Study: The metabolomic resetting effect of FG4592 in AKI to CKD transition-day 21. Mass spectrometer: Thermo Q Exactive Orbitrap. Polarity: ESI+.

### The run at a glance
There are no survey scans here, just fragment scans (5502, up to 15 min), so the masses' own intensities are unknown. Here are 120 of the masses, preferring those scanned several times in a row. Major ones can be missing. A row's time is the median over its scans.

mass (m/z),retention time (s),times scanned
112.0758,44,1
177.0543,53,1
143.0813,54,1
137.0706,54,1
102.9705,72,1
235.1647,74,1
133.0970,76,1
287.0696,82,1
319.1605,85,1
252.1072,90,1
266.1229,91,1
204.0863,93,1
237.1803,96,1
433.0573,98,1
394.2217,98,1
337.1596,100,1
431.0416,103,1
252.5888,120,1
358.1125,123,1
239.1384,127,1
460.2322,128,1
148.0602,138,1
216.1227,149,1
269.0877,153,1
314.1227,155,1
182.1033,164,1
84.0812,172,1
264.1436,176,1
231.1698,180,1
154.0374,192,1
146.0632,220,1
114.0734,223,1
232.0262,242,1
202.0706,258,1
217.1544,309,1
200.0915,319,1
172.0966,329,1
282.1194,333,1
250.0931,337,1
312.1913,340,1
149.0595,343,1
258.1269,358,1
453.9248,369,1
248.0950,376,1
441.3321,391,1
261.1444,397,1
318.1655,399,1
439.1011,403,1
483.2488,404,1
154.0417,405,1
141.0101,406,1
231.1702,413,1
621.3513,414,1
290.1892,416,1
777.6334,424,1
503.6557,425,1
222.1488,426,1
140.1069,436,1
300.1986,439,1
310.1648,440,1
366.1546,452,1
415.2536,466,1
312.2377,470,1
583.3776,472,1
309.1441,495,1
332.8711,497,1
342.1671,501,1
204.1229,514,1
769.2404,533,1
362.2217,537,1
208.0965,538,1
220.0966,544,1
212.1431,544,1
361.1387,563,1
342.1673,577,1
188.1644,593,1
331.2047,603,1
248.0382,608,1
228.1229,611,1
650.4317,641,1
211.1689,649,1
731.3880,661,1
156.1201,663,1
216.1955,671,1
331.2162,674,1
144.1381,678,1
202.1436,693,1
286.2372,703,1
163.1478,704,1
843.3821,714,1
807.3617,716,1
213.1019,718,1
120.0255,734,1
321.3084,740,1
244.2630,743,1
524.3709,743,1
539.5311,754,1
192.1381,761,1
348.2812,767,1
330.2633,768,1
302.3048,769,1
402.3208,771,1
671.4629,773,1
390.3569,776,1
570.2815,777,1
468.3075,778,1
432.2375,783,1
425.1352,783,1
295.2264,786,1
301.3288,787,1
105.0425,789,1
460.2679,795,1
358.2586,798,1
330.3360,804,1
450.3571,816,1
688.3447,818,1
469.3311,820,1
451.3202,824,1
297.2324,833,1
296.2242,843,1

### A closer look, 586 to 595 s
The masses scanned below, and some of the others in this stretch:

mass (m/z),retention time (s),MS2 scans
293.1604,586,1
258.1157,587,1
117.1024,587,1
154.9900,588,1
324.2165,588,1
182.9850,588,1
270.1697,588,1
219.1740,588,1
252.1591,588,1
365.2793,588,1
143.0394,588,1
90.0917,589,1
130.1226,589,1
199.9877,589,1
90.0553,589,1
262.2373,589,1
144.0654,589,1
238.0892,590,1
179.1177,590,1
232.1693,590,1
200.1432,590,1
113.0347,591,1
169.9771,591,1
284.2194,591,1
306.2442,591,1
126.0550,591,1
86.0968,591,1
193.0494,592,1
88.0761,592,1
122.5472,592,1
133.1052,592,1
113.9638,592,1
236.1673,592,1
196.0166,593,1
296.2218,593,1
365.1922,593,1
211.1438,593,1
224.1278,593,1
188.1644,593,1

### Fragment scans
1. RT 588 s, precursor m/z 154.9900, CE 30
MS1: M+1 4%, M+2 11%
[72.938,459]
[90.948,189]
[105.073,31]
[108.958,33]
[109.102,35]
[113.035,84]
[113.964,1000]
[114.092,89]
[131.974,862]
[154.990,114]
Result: Reads as inorganic or metal-containing ion.

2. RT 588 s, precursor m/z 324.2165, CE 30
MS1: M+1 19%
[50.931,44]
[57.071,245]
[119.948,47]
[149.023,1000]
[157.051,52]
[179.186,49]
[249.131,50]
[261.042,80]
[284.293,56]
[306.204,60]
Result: Ion formula C18H30NO4+; adduct and structure open. Class: Benzene and substituted derivatives.
Peak formulas, by exact mass:
149.023 = C8H5O3+
57.071 = C4H9+

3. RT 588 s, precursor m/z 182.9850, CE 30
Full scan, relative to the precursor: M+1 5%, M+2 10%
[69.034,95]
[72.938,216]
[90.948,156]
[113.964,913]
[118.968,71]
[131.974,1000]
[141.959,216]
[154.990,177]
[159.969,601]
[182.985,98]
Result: Reads as inorganic or metal-containing ion.

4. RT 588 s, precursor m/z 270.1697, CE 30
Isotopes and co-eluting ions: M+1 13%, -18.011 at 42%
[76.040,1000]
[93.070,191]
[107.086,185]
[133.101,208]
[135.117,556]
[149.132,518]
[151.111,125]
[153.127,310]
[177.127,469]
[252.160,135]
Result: Ion C14H24NO4+, likely [M+H]+ of C14H23NO4; structure open. Class: Carboxylic acids and derivatives.
Peak formulas, by exact mass:
252.160 = C14H22NO3+ (H2O lost)
177.127 = C12H17O+ (C2H7NO3 lost)
153.127 = C10H17O+
151.111 = C10H15O+
149.132 = C11H17+
135.117 = C10H15+
133.101 = C10H13+
107.086 = C8H11+
93.070 = C7H9+
76.040 = C2H6NO2+
Ranked candidates for C14H23NO4 [M+H]+:
CCCCCC1C(=O)CCC1CC(=O)NCC(=O)O (in silico) (12%)
something else (88%)

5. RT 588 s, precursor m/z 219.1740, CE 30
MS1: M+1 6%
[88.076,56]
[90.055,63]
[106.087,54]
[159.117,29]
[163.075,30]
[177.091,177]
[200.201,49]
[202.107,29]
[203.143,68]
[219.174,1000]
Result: Ion formula probably C15H23O+. This spectrum alone may not be enough to confirm it.

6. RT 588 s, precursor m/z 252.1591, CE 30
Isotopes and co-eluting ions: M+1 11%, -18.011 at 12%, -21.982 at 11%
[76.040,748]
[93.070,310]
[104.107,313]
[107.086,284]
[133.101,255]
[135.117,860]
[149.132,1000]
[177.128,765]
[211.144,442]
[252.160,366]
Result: Elutes with scan 4, and the two masses fit one molecule, C14H23NO4, as [M+H]+ there and [M+H-H2O]+ here. That would make the ion C14H22NO3+.
Peak formulas, by exact mass:
252.160 = C14H22NO3+ precursor
177.128 = C12H17O+ (C2H5NO2 lost)
149.132 = C11H17+
135.117 = C10H15+
133.101 = C10H13+
107.086 = C8H11+
104.107 = C5H14NO+
93.070 = C7H9+
76.040 = C2H6NO2+

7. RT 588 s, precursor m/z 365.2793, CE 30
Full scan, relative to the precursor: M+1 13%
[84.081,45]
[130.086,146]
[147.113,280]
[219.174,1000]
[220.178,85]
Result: Ion formula C21H37N2O3+; adduct and structure open.
Peak formulas, by exact mass:
219.174 = C15H23O+
147.113 = C6H15N2O2+
130.086 = C6H12NO2+
84.081 = C5H10N+

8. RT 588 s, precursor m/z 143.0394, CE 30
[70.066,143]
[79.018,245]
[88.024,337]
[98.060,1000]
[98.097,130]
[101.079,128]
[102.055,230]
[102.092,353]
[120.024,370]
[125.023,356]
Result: Fragments with one fitting formula: 98.060 C5H8NO+, 70.066 C4H8N+. Formula: undetermined. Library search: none. The spectrum may be mixed.

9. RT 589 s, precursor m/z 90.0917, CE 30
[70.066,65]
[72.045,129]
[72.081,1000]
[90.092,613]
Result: Likely Dimethylethanolamine, CN(C)CCO (C4H11NO, [M+H]+). Class: Organonitrogen compounds. The spectrum may be mixed.
Peak formulas, by exact mass:
90.092 = C4H12NO+ precursor
72.081 = C4H10N+ (H2O lost)
Ranked candidates for C4H11NO [M+H]+:
Dimethylethanolamine, CN(C)CCO (77%)
something else (23%)

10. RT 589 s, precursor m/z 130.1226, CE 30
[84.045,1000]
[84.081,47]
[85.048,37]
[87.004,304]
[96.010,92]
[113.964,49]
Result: Ion formula probably C7H16NO+. Much of the strong signal is not assigned to this ion. The spectrum may be mixed.

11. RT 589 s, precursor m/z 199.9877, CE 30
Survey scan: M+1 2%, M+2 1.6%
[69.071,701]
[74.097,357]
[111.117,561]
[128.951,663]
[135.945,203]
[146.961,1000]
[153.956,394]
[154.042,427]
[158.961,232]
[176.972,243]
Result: Probably not a sample metabolite as such: iron adduct ion, FeC5H8N2O3+.

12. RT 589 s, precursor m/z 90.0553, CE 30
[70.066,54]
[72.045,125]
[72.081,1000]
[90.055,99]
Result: Ion formula C3H8NO2+; adduct and structure open. Much of the strong signal is not assigned to this ion. The spectrum may be mixed.

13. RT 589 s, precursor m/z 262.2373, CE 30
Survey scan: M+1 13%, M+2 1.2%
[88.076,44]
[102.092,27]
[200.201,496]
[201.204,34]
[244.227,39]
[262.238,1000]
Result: Likely 2-[2-(2-hydroxyethoxy)ethyl-octylamino]ethanol, CCCCCCCCN(CCO)CCOCCO (C14H31NO3, [M+H]+). Class: Organonitrogen compounds.
Peak formulas, by exact mass:
262.238 = C14H32NO3+ precursor
244.227 = C14H30NO2+ (H2O lost)
200.201 = C12H26NO+ (*CCN(CCO)CCCCCCCC)
102.092 = C5H12NO+
88.076 = C4H10NO+
Ranked candidates for C14H31NO3 [M+H]+:
2-[2-(2-hydroxyethoxy)ethyl-octylamino]ethanol, CCCCCCCCN(CCO)CCOCCO (70%)
something else (30%)

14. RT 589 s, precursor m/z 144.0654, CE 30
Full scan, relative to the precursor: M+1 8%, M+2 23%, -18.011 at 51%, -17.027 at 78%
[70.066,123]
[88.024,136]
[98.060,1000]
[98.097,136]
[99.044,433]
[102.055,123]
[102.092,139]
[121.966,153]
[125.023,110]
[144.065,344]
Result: Ion formula C6H10NO3+; adduct and structure open.
Peak formulas, by exact mass:
144.065 = C6H10NO3+ precursor
102.055 = C4H8NO2+ (C2H2O lost)
99.044 = C5H7O2+ (CH3NO lost)
98.060 = C5H8NO+ (CH2O2 lost)
70.066 = C4H8N+ (C2H2O3 lost)

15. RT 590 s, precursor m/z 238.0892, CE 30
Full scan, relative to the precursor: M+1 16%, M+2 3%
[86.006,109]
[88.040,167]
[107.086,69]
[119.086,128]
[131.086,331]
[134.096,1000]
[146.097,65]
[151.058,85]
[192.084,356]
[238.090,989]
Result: [M+H]+ of C12H15NO2S; a weak lead is 2-(3,4-dimethylphenyl)-1,3-thiazolidine-4-carboxylic acid, Cc1ccc(C2NC(C(=O)O)CS2)cc1C or something close to it. Class: Carboxylic acids and derivatives.
Peak formulas, by exact mass:
238.090 = C12H16NO2S+ precursor
192.084 = C11H14NS+ (CH2O2 lost)
151.058 = C9H11S+ (C3H5NO2 lost)
146.097 = C10H12N+ (C2H4O2S lost)
134.096 = C9H12N+
131.086 = C10H11+
119.086 = C9H11+
107.086 = C8H11+
88.040 = C3H6NO2+
86.006 = C3H4NS+

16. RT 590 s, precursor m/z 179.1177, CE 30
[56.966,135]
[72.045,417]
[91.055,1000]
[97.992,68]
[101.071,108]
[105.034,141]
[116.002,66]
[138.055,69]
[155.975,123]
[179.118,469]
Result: Ion formula C10H15N2O+; adduct and structure open.
Peak formulas, by exact mass:
179.118 = C10H15N2O+ precursor
105.034 = C7H5O+ (C3H10N2 lost)
101.071 = C4H9N2O+ (C6H6 lost)
91.055 = C7H7+ (C3H8N2O lost)
72.045 = C3H6NO+

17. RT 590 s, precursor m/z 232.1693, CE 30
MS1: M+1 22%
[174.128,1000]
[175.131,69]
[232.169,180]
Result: Ion C15H22NO+, likely [M+H]+ of C15H21NO; structure open.
Peak formulas, by exact mass:
232.169 = C15H22NO+ precursor
174.128 = C12H16N+ (C3H6O lost)

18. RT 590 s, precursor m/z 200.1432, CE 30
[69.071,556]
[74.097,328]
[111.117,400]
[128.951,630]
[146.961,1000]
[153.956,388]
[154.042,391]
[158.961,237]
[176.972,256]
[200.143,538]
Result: Reads as inorganic or metal-containing ion. The spectrum may be mixed.

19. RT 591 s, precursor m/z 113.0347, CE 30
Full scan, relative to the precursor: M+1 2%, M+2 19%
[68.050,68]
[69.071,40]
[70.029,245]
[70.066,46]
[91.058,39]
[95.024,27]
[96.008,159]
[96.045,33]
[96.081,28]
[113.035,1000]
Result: [M+H]+ of C4H4N2O2; best candidate, uncertain: Uracil, O=c1cc[nH]c(=O)[nH]1.
Peak formulas, by exact mass:
113.035 = C4H5N2O2+ precursor
96.008 = C4H2NO2+ (NH3 lost)
95.024 = C4H3N2O+ (H2O lost)
70.029 = C3H4NO+ (HNCO lost)
Ranked candidates for C4H4N2O2 [M+H]+:
Uracil, O=c1cc[nH]c(=O)[nH]1 (56%)
something else (44%)

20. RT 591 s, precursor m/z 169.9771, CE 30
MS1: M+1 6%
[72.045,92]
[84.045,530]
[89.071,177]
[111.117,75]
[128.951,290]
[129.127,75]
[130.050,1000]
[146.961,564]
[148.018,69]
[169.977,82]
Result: Probably not a sample metabolite as such: iron adduct ion, FeC4H6N2O2+.

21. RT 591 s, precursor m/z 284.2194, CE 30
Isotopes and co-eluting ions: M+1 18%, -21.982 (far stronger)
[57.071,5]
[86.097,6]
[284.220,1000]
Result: Elutes with scan 13, and the two masses fit one molecule, C14H31NO3, as [M+H]+ there and [M+Na]+ here. [M+Na]+ of C14H31NO3; best candidate, uncertain: 2-[2-(2-hydroxyethoxy)ethyl-octylamino]ethanol, CCCCCCCCN(CCO)CCOCCO. Class: Organonitrogen compounds. Another ion of the same compound would help confirm this.
Peak formulas, by exact mass:
284.220 = C14H31NNaO3+ precursor
86.097 = C5H12N+
57.071 = C4H9+

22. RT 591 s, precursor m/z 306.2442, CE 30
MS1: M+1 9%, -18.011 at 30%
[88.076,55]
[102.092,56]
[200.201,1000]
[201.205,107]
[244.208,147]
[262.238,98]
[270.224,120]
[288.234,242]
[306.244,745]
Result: Mass differences fit H2O to 288.234, 2 H2O to 270.224. Fragments with one fitting formula: 102.092 C5H12NO+, 88.076 C4H10NO+. Formula: undetermined. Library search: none.

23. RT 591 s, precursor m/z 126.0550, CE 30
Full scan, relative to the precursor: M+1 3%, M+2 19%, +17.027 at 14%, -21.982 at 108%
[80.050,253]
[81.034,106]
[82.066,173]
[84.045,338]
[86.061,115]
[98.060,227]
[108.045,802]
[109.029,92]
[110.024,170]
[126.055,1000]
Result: Ion C6H8NO2+, likely [M+H]+ of C6H7NO2; structure open.
Peak formulas, by exact mass:
126.055 = C6H8NO2+ precursor
110.024 = C5H4NO2+ (CH4 lost)
109.029 = C6H5O2+ (NH3 lost)
108.045 = C6H6NO+ (H2O lost)
98.060 = C5H8NO+ (CO lost)
84.045 = C4H6NO+ (C2H2O lost)
82.066 = C5H8N+ (CO2 lost)
81.034 = C5H5O+ (CH3NO lost)
80.050 = C5H6N+ (CH2O2 lost)
Ranked candidates for C6H7NO2 [M+H]+:
4-Aminocatechol, Nc1ccc(O)c(O)c1 (13%)
3-aminobenzene-1,2-diol, Nc1cccc(O)c1O (3%)
4-aminobenzene-1,3-diol, Nc1ccc(O)cc1O (3%)
something else (81%)

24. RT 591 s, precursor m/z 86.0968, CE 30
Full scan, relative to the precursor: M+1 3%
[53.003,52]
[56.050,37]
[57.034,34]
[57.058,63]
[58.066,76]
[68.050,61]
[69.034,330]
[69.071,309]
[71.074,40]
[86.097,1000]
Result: Ion C5H12N+, likely [M+H]+ of C5H11N; structure open.

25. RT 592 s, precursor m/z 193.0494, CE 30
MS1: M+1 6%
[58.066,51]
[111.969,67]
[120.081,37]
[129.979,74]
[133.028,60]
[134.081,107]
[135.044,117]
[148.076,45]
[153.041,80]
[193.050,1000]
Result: Mass differences fit C2H4O2 to 133.028. Fragments with one fitting formula: 58.066 C3H8N+. Formula: undetermined. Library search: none.

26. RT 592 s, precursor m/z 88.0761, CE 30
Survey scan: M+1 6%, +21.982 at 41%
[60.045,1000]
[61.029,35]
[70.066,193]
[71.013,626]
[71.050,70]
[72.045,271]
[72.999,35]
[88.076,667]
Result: Ion C4H10NO+, likely [M+H]+ of C4H9NO; structure open.
Peak formulas, by exact mass:
88.076 = C4H10NO+ precursor
72.045 = C3H6NO+ (CH4 lost)
71.050 = C4H7O+ (NH3 lost)
70.066 = C4H8N+ (H2O lost)
60.045 = C2H6NO+ (C2H4 lost)
Ranked candidates for C4H9NO [M+H]+:
N-ethylacetamide, CCNC(C)=O (36%)
Butyramide, CCCC(N)=O (8%)
something else (56%)

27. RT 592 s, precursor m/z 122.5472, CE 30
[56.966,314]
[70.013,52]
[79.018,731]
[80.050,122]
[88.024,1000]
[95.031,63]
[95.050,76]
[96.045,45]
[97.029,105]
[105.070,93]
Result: Formula: undetermined. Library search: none. The spectrum may be mixed.

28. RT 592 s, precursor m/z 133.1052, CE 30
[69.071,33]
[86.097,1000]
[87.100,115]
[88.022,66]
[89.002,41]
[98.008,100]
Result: Ion C6H14NO2+, likely [M+H]+ of C6H13NO2; structure open. Class: Carboxylic acids and derivatives. The selected precursor is its M+1 isotope peak. The spectrum may be mixed.

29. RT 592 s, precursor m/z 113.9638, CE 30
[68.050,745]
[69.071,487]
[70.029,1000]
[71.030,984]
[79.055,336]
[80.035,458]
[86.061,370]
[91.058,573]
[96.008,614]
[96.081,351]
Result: Formula: undetermined. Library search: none. The spectrum may be mixed.

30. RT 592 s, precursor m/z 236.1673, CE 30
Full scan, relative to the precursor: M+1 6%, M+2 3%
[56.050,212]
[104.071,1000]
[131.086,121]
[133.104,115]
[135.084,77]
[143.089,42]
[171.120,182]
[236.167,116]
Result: Tentative formulas, best first: C11H26NO2S+, score 0.76. Under C11H26NO2S+: assigned product ions: 171.120 C10H19S+, 143.089 C8H15S+, 135.084 C6H15OS+, 133.104 C7H17S+, 104.071 C4H10NO2+, 56.050 C3H6N+. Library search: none.

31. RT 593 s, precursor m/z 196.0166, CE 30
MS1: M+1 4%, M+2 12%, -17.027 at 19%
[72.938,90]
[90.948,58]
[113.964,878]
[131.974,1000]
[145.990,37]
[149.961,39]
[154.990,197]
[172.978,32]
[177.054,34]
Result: Reads as inorganic or metal-containing ion.

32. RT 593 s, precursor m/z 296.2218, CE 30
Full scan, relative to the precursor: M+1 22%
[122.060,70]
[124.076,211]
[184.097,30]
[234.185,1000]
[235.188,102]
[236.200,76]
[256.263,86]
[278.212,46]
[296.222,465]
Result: Ion formula probably C17H30NO3+.
Peak formulas, by exact mass:
296.222 = C17H30NO3+ precursor
278.212 = C17H28NO2+ (H2O lost)
236.200 = C15H26NO+ (C2H4O2 lost)
234.185 = C15H24NO+ (C2H6O2 lost)
124.076 = C7H10NO+
122.060 = C7H8NO+

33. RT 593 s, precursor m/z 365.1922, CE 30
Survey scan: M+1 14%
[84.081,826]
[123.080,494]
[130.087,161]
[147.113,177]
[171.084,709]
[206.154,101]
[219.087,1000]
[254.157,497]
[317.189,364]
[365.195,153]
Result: Ion C16H33N2O3S2+, likely [M+H]+ of C16H32N2O3S2; structure open.
Peak formulas, by exact mass:
365.195 = C16H33N2O3S2+ precursor
317.189 = C15H29N2O3S+ (CH4S lost)
254.157 = C14H24NOS+
219.087 = C10H19OS2+
206.154 = C13H20NO+
171.084 = C9H15OS+
147.113 = C6H15N2O2+
130.087 = C6H12NO2+
123.080 = C8H11O+
84.081 = C5H10N+
Ranked candidates for C16H32N2O3S2 [M+H]+:
CSCCC(CCCCC(=O)NCCCCC(N)C(=O)O)SC (in silico) (18%)
something else (82%)

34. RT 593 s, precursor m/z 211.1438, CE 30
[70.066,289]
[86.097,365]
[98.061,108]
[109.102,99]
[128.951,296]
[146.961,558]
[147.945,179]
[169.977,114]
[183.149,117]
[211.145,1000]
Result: Ion formula probably C11H19N2O2+. The spectrum may be mixed.

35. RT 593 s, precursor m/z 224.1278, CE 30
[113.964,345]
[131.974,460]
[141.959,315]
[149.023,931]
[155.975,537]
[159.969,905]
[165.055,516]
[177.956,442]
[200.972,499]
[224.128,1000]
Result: Ion formula probably C12H18NO3+. Much of the strong signal is not assigned to this ion. The spectrum may be mixed.

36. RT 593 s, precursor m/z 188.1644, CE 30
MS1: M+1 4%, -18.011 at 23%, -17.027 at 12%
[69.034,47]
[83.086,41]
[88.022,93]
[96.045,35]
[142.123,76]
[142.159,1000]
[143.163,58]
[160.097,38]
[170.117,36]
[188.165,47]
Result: [M+H]+ of C10H21NO2; best candidate, uncertain: 2-Aminodecanoic acid, CCCCCCCCC(N)C(=O)O. Class: Carboxylic acids and derivatives.
Peak formulas, by exact mass:
188.165 = C10H22NO2+ precursor
142.159 = C9H20N+ (CH2O2 lost)
142.123 = C8H16NO+ (C2H6O lost)
83.086 = C6H11+
69.034 = C4H5O+
Ranked candidates for C10H21NO2 [M+H]+:
2-Aminodecanoic acid, CCCCCCCCC(N)C(=O)O (64%)
2-amino-8-methylnonanoic acid, CC(C)CCCCCC(N)C(=O)O (3%)
something else (33%)

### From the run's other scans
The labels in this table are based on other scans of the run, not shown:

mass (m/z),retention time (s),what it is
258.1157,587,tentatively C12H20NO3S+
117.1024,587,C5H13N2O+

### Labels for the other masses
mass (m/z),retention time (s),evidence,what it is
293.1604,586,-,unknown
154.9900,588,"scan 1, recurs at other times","probably an inorganic or metal-containing ion (perhaps background, or a peak's tail)"
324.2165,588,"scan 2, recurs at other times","C18H30NO4+ (perhaps background, or a peak's tail)"
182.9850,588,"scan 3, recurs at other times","probably an inorganic or metal-containing ion (perhaps background, or a peak's tail)"
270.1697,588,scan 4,probably C14H23NO4 [M+H]+
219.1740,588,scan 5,tentatively C15H23O+
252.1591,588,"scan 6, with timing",probably [M+H-H2O]+ of the molecule that gives 270.1697 (C14H23NO4)
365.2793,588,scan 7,C21H37N2O3+
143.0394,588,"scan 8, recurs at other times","unknown (perhaps background, or a peak's tail)"
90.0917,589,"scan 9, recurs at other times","likely Dimethylethanolamine, C4H11NO [M+H]+ (the spectrum may be mixed) (perhaps background, or a peak's tail)"
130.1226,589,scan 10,tentatively C7H16NO+ (the spectrum may be mixed)
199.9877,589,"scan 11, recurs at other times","probably an iron adduct ion (perhaps background, or a peak's tail)"
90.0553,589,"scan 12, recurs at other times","probably C3H8NO2+ (the spectrum may be mixed) (perhaps background, or a peak's tail)"
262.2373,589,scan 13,"likely 2-[2-(2-hydroxyethoxy)ethyl-octylamino]ethanol, C14H31NO3 [M+H]+, usually a lab contaminant"
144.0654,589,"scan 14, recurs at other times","C6H10NO3+ (perhaps background, or a peak's tail)"
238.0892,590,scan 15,"tentatively 2-(3,4-dimethylphenyl)-1,3-thiazolidine-4-carboxylic acid or an isomer, C12H15NO2S [M+H]+"
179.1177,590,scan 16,C10H15N2O+
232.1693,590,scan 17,probably C15H21NO [M+H]+
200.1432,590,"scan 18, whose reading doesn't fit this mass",unknown
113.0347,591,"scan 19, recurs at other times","tentatively Uracil, C4H4N2O2 [M+H]+ (perhaps background, or a peak's tail)"
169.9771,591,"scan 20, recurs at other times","probably an iron adduct ion (perhaps background, or a peak's tail)"
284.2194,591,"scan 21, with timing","probably [M+Na]+ of the molecule that gives 262.2373 (C14H31NO3), usually a lab contaminant"
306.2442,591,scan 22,unknown
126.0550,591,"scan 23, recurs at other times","probably C6H7NO2 [M+H]+ (perhaps background, or a peak's tail)"
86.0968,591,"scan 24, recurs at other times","probably C5H11N [M+H]+ (perhaps background, or a peak's tail)"
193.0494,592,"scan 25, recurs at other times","unknown (perhaps background, or a peak's tail)"
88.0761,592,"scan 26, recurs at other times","probably C4H9NO [M+H]+ (perhaps background, or a peak's tail)"
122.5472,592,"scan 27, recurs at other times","unknown (perhaps background, or a peak's tail)"
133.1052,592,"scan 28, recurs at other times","perhaps an isotope peak of C6H14NO2+ (perhaps background, or a peak's tail)"
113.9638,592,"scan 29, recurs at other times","unknown (perhaps background, or a peak's tail)"
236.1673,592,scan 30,unknown
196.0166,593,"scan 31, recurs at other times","probably an inorganic or metal-containing ion (perhaps background, or a peak's tail)"
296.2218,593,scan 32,tentatively C17H30NO3+
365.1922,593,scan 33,probably C16H32N2O3S2 [M+H]+
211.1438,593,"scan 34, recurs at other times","tentatively C11H19N2O2+ (the spectrum may be mixed) (perhaps background, or a peak's tail)"
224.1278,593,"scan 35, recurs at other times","tentatively C12H18NO3+ (the spectrum may be mixed) (perhaps background, or a peak's tail)"
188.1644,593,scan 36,"tentatively 2-Aminodecanoic acid, C10H21NO2 [M+H]+"

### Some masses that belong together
- At 588 s, 2 masses probably come from one molecule, C14H23NO4: 270.1697 [M+H]+ and 252.1591 [M+H-H2O]+.
- At 589 s, 2 masses probably come from one molecule, likely 2-[2-(2-hydroxyethoxy)ethyl-octylamino]ethanol (C14H31NO3), usually a lab contaminant: 262.2373 [M+H]+ and 284.2194 [M+Na]+.